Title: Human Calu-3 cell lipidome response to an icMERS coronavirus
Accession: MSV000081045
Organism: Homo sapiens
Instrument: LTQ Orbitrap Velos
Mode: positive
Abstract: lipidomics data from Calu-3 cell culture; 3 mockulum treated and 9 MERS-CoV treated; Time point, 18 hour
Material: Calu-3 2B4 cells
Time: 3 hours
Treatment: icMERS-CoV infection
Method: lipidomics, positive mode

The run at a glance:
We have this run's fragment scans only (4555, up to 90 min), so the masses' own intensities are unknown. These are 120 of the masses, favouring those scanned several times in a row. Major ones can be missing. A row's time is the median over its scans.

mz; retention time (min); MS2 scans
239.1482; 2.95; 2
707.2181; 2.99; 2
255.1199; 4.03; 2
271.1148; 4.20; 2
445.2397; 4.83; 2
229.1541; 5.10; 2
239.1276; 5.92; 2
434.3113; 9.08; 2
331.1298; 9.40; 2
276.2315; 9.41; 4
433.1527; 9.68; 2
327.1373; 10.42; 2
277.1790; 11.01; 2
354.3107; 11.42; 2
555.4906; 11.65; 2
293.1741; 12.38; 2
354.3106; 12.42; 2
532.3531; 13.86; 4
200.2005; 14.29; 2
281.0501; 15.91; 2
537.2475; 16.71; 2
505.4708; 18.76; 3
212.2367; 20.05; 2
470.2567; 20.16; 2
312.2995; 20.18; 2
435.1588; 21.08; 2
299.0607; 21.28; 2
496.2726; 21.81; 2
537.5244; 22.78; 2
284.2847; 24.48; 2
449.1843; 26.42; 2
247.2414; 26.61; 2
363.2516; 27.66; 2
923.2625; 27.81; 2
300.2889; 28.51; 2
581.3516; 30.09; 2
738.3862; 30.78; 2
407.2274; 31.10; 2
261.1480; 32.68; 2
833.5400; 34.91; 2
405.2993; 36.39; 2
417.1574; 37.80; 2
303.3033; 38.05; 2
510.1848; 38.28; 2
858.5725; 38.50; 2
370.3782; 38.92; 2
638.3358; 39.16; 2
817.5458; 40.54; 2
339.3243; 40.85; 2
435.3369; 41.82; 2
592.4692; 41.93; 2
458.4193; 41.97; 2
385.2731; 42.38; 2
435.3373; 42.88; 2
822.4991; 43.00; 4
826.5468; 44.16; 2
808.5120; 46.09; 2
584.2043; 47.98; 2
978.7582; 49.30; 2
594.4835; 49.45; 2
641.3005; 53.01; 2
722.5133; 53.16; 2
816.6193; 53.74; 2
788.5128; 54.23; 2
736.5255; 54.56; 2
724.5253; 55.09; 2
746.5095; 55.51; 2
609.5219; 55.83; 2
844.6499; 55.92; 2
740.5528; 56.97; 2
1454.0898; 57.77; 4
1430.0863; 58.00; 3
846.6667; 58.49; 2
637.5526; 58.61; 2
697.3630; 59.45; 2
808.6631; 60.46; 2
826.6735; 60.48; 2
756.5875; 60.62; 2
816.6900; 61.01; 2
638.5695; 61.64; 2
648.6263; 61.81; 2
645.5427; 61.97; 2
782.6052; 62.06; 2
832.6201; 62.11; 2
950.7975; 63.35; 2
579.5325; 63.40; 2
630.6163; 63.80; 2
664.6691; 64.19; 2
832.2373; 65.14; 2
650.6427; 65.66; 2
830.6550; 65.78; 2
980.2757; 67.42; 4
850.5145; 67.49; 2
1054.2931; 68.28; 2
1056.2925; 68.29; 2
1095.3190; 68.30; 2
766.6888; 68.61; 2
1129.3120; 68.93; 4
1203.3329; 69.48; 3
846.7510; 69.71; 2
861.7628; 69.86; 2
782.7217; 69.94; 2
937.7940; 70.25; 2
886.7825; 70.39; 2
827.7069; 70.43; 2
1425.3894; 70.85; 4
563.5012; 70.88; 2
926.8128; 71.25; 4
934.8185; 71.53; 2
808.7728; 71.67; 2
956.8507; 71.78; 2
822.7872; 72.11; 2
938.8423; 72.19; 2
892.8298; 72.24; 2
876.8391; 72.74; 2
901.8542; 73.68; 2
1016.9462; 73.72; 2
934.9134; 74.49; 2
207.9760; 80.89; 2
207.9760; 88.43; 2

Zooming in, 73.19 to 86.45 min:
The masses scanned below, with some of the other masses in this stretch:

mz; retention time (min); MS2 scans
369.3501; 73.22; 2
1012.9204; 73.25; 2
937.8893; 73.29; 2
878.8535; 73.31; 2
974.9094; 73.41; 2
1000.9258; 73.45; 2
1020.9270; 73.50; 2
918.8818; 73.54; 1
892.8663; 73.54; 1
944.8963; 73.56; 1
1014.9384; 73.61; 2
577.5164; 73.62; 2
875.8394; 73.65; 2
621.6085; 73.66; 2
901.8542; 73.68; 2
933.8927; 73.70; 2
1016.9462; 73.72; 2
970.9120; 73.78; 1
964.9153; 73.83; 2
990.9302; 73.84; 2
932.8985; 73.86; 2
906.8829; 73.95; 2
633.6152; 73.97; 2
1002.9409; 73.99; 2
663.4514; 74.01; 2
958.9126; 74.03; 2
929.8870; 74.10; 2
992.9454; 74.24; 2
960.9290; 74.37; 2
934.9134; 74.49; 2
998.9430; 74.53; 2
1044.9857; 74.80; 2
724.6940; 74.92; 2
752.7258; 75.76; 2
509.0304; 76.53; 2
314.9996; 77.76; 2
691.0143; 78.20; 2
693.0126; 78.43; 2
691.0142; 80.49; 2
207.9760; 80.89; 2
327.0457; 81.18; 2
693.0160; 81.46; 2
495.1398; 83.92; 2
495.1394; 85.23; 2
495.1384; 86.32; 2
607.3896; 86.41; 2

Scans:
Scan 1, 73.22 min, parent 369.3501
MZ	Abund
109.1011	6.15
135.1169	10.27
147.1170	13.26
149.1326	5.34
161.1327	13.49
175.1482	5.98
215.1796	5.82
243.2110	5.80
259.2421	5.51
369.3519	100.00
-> Ion formula C27H45+; adduct and structure open. Estimated probability 1.00. Class: Steroids and steroid derivatives.
Assigned peaks: 369.3519 = C27H45+ precursor; 259.2421 = C19H31+; 243.2110 = C18H27+; 215.1796 = C16H23+; 175.1482 = C13H19+; 161.1327 = C12H17+; 149.1326 = C11H17+; 147.1170 = C11H15+; 135.1169 = C10H15+; 109.1011 = C8H13+

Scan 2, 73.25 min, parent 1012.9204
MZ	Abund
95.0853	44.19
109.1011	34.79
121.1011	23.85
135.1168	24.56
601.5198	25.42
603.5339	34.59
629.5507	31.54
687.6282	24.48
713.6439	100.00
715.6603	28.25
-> triacylglycerol; TG 62:4; C65H118O6; [M+NH4]+. Sum composition; the individual chains are not resolved.
Assigned peaks: 715.6603 = C47H87O4+; 713.6439 = C47H85O4+; 687.6282 = C45H83O4+; 629.5507 = C41H73O4+; 603.5339 = C39H71O4+; 601.5198 = C39H69O4+; 135.1168 = C10H15+; 121.1011 = C9H13+; 109.1011 = C8H13+; 95.0853 = C7H11+

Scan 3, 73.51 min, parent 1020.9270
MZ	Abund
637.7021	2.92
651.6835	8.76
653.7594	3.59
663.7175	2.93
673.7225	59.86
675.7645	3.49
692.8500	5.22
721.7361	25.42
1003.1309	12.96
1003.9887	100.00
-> Ion formula probably C67H122NO5+. A better scan would help confirm this.

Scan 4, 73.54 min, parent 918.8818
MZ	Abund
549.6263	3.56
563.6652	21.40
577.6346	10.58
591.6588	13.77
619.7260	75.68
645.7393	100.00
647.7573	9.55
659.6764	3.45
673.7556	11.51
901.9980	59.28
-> Ion formula probably C59H116NO5+. A better scan would help confirm this.

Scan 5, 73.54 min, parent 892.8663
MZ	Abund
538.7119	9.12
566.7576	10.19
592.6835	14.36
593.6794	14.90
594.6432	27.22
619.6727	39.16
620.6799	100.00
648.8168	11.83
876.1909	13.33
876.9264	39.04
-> Ion formula probably C57H114NO5+.

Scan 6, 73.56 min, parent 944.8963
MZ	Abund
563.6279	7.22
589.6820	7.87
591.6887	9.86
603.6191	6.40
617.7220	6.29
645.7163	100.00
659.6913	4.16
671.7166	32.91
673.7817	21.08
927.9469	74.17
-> Ion formula probably C61H118NO5+. A better scan would help confirm this.

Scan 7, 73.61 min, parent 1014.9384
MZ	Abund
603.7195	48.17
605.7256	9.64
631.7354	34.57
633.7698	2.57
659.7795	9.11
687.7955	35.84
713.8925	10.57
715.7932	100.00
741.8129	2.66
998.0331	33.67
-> Ion formula probably C65H124NO6+.

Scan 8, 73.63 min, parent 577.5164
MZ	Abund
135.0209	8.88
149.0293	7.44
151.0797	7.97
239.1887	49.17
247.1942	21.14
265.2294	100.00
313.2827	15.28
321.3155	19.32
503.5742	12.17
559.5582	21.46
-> Ion formula probably C37H69O4+. A better scan would help confirm this.

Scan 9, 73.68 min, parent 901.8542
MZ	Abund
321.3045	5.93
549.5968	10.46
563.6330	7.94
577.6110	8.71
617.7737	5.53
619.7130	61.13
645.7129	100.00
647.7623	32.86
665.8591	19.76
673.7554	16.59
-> Ion formula C59H113O5+; adduct and structure open. A better scan would help confirm this.

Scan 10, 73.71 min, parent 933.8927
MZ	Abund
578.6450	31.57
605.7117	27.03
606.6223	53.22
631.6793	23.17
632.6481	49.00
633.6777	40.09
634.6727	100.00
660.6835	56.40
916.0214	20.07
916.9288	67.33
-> Ion formula probably C59H117N2O5+. A better scan would help confirm this.

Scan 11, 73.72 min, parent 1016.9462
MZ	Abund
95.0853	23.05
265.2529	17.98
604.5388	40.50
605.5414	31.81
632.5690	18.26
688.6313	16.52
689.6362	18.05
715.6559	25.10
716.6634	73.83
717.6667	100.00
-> Ion formula probably C65H124NO6+. What was isolated is the M+2 isotope of that ion.

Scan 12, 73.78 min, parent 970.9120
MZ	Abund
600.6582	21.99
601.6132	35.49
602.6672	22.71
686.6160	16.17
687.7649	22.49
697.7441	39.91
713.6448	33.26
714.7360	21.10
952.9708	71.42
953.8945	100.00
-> Ion formula probably C63H120NO5+. A better scan would help confirm this.

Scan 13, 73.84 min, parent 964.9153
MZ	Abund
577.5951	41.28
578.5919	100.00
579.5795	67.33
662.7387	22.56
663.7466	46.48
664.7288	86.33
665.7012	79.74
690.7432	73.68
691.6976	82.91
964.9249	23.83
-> Ion formula probably C61H120NO6+. What was isolated is the M+2 isotope of that ion.

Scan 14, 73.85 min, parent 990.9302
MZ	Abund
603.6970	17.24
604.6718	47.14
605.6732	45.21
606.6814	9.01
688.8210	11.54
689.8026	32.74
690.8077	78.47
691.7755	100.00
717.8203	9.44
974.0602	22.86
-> Ion formula probably C63H122NO6+. What was isolated is the M+2 isotope of that ion.

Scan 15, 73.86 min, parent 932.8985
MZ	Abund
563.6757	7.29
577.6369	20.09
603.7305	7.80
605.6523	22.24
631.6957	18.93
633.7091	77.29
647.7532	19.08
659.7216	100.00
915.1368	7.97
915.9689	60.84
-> Ion formula probably C60H118NO5+. A better scan would help confirm this.

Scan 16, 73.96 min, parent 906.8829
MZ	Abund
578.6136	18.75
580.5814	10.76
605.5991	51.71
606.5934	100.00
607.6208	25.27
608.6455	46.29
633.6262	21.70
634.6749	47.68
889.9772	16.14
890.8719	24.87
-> Ion formula probably C58H116NO5+.

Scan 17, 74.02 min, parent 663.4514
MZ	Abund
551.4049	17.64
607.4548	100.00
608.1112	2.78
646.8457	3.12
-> Ion formula C42H64O4P+; adduct and structure open. A better scan would help confirm this. Much of the strong signal is not assigned to this ion.

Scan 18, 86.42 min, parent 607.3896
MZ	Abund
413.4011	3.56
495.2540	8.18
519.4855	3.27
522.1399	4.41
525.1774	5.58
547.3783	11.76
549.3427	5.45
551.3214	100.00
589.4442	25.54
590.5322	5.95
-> Ion formula probably C38H56O4P+. A better scan would help confirm this. Much of the strong signal is not assigned to this ion.

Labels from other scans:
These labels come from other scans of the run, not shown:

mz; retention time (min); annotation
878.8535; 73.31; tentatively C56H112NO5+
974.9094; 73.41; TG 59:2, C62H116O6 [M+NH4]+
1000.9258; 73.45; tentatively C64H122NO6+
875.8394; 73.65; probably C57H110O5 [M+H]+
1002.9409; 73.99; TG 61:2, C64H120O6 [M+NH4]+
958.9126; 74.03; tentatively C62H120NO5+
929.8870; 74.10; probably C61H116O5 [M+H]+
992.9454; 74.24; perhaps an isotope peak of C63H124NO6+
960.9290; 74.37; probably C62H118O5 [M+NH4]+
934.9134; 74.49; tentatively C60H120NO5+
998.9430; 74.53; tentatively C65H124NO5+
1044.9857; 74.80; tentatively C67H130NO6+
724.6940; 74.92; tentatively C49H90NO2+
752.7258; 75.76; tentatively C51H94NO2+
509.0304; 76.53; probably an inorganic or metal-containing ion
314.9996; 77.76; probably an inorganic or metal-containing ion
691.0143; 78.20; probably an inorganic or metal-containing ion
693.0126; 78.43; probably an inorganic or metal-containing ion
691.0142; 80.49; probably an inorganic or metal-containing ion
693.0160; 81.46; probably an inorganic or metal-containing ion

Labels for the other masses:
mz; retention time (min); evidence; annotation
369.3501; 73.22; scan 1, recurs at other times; C27H45+ (perhaps background, or a peak's tail)
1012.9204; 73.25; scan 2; TG 62:4, C65H118O6 [M+NH4]+
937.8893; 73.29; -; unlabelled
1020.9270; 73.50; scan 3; tentatively C67H122NO5+
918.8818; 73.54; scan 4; tentatively C59H116NO5+
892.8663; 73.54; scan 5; tentatively C57H114NO5+
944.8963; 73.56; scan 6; tentatively C61H118NO5+
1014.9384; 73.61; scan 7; tentatively C65H124NO6+
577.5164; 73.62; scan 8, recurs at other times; tentatively C37H69O4+ (perhaps background, or a peak's tail)
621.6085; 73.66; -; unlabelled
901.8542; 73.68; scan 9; probably C59H113O5+
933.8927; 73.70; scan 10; tentatively C59H117N2O5+
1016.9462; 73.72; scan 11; perhaps an isotope peak of C65H124NO6+
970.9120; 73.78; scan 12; tentatively C63H120NO5+
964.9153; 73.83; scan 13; perhaps an isotope peak of C61H120NO6+
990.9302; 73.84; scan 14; perhaps an isotope peak of C63H122NO6+
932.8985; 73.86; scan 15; tentatively C60H118NO5+
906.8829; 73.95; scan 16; tentatively C58H116NO5+
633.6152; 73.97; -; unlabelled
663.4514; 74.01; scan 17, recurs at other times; probably C42H64O4P+ (the spectrum may be mixed) (perhaps background, or a peak's tail)
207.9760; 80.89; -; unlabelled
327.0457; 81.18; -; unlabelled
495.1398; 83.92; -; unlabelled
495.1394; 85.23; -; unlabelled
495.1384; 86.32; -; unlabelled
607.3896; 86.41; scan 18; tentatively C38H56O4P+ (the spectrum may be mixed)